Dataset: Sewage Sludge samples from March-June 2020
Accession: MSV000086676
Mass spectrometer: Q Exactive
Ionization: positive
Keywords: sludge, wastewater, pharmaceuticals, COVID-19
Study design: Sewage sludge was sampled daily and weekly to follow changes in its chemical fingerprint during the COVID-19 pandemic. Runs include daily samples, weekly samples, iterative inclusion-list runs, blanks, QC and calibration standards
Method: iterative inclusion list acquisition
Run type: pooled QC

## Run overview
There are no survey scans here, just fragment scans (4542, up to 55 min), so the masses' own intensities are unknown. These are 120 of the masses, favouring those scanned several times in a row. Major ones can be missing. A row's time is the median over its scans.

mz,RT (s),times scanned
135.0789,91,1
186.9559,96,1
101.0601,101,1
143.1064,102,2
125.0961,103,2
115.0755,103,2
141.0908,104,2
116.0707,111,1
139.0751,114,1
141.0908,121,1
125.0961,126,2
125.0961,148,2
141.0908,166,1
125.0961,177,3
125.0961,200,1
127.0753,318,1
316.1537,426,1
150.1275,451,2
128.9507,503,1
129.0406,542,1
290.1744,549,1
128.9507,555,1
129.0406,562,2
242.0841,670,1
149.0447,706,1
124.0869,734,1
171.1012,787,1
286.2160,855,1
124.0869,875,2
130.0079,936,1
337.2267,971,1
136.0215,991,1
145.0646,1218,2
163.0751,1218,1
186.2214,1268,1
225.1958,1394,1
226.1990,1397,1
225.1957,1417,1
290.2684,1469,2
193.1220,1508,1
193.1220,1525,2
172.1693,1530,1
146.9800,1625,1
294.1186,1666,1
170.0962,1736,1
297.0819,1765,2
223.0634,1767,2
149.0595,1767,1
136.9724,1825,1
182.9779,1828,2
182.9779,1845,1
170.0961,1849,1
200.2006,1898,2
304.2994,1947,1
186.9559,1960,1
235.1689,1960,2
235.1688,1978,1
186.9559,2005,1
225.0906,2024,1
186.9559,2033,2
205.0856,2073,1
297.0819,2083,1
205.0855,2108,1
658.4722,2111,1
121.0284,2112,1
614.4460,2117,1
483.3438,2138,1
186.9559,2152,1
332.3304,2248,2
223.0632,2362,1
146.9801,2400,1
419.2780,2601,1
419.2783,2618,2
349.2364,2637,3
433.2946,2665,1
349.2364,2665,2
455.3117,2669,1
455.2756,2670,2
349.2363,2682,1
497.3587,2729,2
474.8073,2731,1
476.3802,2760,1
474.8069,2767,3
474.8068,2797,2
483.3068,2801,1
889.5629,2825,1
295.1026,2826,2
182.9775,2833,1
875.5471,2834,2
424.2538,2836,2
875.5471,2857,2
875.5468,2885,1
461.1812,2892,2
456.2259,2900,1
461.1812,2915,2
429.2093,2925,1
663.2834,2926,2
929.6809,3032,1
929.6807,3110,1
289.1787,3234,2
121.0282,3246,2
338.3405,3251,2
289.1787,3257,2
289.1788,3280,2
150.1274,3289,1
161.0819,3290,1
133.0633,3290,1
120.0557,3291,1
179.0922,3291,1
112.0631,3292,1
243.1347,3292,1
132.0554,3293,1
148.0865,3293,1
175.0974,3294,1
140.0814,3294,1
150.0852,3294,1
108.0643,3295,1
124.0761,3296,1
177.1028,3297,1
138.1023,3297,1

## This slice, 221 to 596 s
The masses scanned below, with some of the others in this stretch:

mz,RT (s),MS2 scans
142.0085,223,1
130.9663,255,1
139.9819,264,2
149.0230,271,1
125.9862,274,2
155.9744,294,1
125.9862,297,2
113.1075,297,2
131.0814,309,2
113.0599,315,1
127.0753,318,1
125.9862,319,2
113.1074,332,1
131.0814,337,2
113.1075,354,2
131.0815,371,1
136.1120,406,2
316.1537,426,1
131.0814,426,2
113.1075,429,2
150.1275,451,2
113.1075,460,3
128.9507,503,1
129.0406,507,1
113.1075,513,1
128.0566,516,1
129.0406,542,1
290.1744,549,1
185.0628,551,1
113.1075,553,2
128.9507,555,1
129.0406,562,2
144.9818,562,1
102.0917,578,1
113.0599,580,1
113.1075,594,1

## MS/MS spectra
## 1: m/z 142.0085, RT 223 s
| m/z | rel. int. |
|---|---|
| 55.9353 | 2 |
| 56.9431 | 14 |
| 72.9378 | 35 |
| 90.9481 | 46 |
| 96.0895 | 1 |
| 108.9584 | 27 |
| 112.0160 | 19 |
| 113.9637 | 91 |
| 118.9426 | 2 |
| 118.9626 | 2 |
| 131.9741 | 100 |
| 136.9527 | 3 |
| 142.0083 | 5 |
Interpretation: Reads as inorganic or metal-containing ion.

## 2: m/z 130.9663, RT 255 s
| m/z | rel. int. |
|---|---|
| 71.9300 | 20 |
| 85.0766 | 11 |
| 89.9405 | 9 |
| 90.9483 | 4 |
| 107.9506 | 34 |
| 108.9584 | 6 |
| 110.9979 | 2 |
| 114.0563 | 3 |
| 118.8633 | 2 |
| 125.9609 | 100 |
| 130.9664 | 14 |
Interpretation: Reads as inorganic or metal-containing ion.

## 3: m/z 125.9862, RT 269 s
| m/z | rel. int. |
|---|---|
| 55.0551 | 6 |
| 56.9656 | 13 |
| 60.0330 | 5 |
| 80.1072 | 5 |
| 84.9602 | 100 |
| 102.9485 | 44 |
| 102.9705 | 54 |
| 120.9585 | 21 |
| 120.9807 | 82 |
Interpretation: Reads as inorganic or metal-containing ion.

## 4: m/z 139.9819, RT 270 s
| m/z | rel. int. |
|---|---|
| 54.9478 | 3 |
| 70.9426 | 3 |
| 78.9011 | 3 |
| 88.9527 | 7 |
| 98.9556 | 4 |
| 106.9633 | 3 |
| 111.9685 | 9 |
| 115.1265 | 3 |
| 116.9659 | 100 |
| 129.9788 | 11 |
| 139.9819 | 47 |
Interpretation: Reads as inorganic or metal-containing ion.

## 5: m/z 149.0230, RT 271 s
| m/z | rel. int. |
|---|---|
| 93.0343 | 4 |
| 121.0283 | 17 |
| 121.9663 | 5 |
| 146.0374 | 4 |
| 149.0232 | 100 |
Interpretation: Ion formula C8H5O3+; adduct and structure open.
Assigned peaks: 149.0232 precursor | 121.0283 C7H5O2+ loss of CO | 93.0343 C6H5O+ loss of C2O2

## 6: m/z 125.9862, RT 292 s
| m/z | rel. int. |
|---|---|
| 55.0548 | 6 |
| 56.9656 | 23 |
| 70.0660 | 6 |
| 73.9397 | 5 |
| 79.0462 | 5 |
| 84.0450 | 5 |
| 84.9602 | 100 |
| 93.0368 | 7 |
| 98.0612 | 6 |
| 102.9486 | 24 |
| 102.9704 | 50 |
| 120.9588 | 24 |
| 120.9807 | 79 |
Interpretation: Reads as inorganic or metal-containing ion.

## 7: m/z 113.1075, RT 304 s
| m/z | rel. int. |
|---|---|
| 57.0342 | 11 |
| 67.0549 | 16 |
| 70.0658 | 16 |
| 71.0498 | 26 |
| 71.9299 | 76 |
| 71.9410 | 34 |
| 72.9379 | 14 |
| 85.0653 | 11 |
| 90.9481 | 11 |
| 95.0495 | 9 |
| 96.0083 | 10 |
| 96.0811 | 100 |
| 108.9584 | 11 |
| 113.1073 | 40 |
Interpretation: Likely formula C6H12N2 ([M+H]+, ion C6H13N2+).

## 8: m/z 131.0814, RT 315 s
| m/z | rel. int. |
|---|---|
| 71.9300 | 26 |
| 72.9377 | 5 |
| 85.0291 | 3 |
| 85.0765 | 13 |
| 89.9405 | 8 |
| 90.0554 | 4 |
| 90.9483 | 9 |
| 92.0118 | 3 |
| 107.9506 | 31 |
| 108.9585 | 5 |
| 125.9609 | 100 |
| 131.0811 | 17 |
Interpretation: Likely formula C5H10N2O2 ([M+H]+, ion C5H11N2O2+). Some main peaks are unassigned, so the spectrum may be mixed.

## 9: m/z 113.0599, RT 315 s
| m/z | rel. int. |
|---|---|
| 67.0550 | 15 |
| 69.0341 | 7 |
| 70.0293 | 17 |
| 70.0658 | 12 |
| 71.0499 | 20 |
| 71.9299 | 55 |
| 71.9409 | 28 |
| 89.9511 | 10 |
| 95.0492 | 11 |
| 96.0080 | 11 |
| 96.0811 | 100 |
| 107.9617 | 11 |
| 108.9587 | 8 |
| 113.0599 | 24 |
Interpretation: Neutral losses: H2O to 95.0492, C2H2O to 71.0499, CH2O2 to 67.0550. Formula: undetermined. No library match.

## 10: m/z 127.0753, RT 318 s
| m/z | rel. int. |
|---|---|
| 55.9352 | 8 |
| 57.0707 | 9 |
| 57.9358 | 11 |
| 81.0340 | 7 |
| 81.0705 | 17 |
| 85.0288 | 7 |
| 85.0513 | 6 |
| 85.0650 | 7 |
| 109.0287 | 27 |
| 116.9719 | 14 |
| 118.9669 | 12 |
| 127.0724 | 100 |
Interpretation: Neutral losses: C2H2O to 85.0650, C3H6 to 85.0288, CH2O2 to 81.0705, C2H6O to 81.0340. Formula: undetermined. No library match.

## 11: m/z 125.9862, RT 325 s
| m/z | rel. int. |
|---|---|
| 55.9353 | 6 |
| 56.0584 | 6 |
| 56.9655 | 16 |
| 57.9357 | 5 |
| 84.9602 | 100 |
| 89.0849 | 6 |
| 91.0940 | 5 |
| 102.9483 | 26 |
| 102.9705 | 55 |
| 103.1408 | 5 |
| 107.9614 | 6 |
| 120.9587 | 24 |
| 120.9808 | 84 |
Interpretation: Reads as inorganic or metal-containing ion.

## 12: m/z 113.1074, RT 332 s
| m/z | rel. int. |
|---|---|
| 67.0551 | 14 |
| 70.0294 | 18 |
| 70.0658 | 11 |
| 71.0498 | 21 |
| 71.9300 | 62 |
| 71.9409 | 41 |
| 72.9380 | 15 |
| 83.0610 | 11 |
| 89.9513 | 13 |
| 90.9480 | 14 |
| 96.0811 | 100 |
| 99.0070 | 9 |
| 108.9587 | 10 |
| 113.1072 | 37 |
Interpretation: Likely formula C6H12N2 ([M+H]+, ion C6H13N2+).

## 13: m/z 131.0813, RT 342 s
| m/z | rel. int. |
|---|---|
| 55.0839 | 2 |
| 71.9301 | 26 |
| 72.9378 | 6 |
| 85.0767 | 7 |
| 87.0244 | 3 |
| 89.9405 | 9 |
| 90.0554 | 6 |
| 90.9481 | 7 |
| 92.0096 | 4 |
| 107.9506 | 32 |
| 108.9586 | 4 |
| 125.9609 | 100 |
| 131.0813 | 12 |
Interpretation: Likely formula C5H10N2O2 ([M+H]+, ion C5H11N2O2+). Some main peaks are unassigned, so the spectrum may be mixed.

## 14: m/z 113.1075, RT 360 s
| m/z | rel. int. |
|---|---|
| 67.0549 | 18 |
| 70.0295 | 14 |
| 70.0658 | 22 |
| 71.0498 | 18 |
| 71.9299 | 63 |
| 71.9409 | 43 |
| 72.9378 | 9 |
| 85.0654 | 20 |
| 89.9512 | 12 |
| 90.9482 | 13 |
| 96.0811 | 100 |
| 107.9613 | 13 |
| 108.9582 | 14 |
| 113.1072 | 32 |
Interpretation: Likely formula C6H12N2 ([M+H]+, ion C6H13N2+).

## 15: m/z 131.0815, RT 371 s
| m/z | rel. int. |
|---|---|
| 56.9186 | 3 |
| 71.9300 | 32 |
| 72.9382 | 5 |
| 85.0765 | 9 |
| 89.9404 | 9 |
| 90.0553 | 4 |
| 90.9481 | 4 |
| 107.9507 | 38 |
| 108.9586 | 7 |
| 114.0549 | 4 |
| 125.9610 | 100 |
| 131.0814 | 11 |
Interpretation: Likely formula C5H10N2O2 ([M+H]+, ion C5H11N2O2+). Some main peaks are unassigned, so the spectrum may be mixed.

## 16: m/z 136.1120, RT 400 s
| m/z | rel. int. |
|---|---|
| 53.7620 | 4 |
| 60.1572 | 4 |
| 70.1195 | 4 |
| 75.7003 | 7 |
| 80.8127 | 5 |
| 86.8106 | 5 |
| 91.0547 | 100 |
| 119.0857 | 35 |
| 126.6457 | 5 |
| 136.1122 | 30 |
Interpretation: Ion formula C9H14N+; adduct and structure open. Likely class: Benzene and substituted derivatives.
Assigned peaks: 136.1122 precursor | 119.0857 C9H11+ loss of NH3 | 91.0547 C7H7+ loss of C2H7N

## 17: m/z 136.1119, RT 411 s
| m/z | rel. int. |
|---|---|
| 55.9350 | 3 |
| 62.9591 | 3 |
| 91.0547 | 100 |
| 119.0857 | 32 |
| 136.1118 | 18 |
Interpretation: Ion formula C9H14N+; adduct and structure open.
Assigned peaks: 136.1118 precursor | 119.0857 C9H11+ loss of NH3 | 91.0547 C7H7+ loss of C2H7N

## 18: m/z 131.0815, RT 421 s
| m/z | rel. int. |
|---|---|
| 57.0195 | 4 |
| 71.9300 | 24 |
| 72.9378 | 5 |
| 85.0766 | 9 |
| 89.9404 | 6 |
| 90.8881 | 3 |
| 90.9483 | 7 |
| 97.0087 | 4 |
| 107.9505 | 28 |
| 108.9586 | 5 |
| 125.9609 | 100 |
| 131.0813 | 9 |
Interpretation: Tentative composition C5H11N2O2+. A better scan would help confirm this. Some main peaks are unassigned, so the spectrum may be mixed.

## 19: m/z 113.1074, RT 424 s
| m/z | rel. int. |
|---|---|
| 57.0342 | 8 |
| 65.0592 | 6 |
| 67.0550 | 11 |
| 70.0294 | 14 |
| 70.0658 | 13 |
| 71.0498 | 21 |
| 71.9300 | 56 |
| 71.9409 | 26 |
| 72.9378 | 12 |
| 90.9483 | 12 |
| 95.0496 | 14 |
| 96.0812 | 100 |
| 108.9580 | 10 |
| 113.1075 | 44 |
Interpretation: Likely formula C6H12N2 ([M+H]+, ion C6H13N2+).

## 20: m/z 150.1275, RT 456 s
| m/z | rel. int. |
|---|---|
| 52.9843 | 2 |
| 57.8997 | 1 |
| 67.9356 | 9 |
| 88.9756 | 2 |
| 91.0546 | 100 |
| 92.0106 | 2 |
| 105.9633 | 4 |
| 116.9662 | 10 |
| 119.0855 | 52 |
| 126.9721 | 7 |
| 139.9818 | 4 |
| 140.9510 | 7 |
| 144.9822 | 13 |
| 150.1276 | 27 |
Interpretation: Tentative composition C10H16N+. This spectrum alone may not be enough to confirm it.
Assigned peaks: 150.1276 precursor | 119.0855 C9H11+ loss of CH5N | 91.0546 C7H7+ loss of C3H9N

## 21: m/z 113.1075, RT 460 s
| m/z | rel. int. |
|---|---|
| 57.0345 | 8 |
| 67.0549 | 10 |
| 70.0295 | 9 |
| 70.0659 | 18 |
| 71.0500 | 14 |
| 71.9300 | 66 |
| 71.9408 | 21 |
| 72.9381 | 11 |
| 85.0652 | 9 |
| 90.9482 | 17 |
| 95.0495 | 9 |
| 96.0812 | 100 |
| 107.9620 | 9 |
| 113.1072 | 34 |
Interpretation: Likely formula C6H12N2 ([M+H]+, ion C6H13N2+).

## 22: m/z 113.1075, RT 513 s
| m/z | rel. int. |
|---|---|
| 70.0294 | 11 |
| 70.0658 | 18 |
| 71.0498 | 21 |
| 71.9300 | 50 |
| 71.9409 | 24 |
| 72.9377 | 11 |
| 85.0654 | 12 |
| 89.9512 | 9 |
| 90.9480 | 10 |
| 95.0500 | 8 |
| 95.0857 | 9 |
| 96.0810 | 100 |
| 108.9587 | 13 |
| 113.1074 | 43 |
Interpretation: Likely formula C6H12N2 ([M+H]+, ion C6H13N2+).

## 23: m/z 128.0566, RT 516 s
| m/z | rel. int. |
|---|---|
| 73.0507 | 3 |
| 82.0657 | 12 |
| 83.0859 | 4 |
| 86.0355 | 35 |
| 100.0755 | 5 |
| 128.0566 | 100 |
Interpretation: Likely formula C3H5N5O ([M+H]+, ion C3H6N5O+). Likely class: Triazines.
Candidates for C3H5N5O [M+H]+, with the chance of each: Ammeline, Nc1nc(N)nc(O)n1, p=0.43 | something else, p=0.57

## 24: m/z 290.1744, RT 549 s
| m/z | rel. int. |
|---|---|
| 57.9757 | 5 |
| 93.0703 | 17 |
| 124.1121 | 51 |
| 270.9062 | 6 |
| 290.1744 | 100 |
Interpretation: Ion formula C17H24NO3+; adduct and structure open.
Assigned peaks: 290.1744 precursor | 124.1121 C8H14N+ | 93.0703 C7H9+

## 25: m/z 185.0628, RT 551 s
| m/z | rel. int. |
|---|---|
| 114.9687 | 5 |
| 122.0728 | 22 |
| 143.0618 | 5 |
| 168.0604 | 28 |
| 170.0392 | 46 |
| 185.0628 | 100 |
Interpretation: Likely formula C9H12O2S ([M+H]+, ion C9H13O2S+).
Assigned peaks: 185.0628 precursor | 170.0392 C8H10O2S+• | 168.0604 C9H12OS+• | 122.0728 C8H10O+•

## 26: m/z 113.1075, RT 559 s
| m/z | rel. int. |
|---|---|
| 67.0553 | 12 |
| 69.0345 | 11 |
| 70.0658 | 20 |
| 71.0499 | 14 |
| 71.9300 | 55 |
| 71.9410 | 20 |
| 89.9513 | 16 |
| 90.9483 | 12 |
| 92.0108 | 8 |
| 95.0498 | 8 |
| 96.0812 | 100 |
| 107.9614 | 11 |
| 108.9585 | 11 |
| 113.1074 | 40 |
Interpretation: Likely formula C6H12N2 ([M+H]+, ion C6H13N2+).

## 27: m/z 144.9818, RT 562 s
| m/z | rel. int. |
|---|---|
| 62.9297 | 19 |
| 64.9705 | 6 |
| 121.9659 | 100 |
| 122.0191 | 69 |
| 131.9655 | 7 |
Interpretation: Reads as inorganic or metal-containing ion.

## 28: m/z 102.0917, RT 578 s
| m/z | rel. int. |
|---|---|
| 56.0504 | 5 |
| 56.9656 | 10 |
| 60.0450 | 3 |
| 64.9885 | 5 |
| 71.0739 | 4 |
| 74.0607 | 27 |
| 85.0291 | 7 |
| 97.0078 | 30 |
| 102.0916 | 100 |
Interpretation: Ion formula C5H12NO+; adduct and structure open.

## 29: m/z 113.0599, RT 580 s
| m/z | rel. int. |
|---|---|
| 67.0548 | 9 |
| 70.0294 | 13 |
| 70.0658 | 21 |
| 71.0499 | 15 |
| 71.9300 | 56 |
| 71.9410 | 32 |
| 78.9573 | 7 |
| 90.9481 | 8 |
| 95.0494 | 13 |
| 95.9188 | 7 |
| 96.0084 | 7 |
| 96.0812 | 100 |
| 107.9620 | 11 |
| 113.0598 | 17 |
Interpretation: Neutral losses: H2O to 95.0494, C2H2O to 71.0499. Formula: undetermined. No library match.

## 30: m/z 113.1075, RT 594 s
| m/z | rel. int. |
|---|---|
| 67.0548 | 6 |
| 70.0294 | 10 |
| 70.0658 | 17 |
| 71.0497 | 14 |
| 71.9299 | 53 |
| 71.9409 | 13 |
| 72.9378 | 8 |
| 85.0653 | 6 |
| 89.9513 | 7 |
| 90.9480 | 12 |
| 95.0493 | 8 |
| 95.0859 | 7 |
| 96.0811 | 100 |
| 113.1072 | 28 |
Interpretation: Likely formula C6H12N2 ([M+H]+, ion C6H13N2+).
Assigned peaks: 113.1072 precursor | 96.0811 C6H10N+ loss of NH3 | 70.0658 C4H8N+ loss of C2H5N | 67.0548 C5H7+ loss of CH6N2

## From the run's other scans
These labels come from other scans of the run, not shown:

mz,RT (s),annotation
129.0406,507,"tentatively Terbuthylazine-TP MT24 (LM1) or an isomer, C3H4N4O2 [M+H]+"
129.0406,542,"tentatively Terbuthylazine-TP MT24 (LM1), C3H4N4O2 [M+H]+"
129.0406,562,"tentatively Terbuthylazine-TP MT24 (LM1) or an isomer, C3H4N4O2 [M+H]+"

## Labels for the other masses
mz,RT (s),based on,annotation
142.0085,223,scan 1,probably an inorganic or metal-containing ion
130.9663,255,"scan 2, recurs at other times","probably an inorganic or metal-containing ion (perhaps background, or a peak's tail)"
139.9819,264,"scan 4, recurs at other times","probably an inorganic or metal-containing ion (perhaps background, or a peak's tail)"
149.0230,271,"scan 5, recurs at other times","C8H5O3+ (perhaps background, or a peak's tail)"
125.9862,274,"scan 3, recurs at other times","probably an inorganic or metal-containing ion (perhaps background, or a peak's tail)"
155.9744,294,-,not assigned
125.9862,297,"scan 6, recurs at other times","probably an inorganic or metal-containing ion (perhaps background, or a peak's tail)"
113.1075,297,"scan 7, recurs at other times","probably C6H12N2 [M+H]+ (perhaps background, or a peak's tail)"
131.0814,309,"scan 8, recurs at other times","probably C5H10N2O2 [M+H]+ (the spectrum may be mixed) (perhaps background, or a peak's tail)"
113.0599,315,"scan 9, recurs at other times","not assigned (perhaps background, or a peak's tail)"
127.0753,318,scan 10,not assigned
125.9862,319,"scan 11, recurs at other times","probably an inorganic or metal-containing ion (perhaps background, or a peak's tail)"
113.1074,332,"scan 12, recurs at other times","probably C6H12N2 [M+H]+ (perhaps background, or a peak's tail)"
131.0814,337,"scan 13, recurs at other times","probably C5H10N2O2 [M+H]+ (the spectrum may be mixed) (perhaps background, or a peak's tail)"
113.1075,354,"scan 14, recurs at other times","probably C6H12N2 [M+H]+ (perhaps background, or a peak's tail)"
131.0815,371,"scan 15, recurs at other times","probably C5H10N2O2 [M+H]+ (the spectrum may be mixed) (perhaps background, or a peak's tail)"
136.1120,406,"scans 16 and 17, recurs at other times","C9H14N+ (perhaps background, or a peak's tail)"
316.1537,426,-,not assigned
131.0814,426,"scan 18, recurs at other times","tentatively C5H11N2O2+ (the spectrum may be mixed) (perhaps background, or a peak's tail)"
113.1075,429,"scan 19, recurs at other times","probably C6H12N2 [M+H]+ (perhaps background, or a peak's tail)"
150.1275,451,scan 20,tentatively C10H16N+
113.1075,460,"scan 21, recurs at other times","probably C6H12N2 [M+H]+ (perhaps background, or a peak's tail)"
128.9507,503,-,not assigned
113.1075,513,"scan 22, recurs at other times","probably C6H12N2 [M+H]+ (perhaps background, or a peak's tail)"
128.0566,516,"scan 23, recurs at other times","probably C3H5N5O [M+H]+ (perhaps background, or a peak's tail)"
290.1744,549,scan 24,C17H24NO3+
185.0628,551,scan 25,probably C9H12O2S [M+H]+
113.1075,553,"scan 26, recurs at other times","probably C6H12N2 [M+H]+ (perhaps background, or a peak's tail)"
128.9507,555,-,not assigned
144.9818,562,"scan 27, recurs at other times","probably an inorganic or metal-containing ion (perhaps background, or a peak's tail)"
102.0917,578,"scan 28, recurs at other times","probably C5H12NO+ (perhaps background, or a peak's tail)"
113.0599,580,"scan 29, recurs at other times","not assigned (perhaps background, or a peak's tail)"
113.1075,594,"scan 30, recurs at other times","probably C6H12N2 [M+H]+ (perhaps background, or a peak's tail)"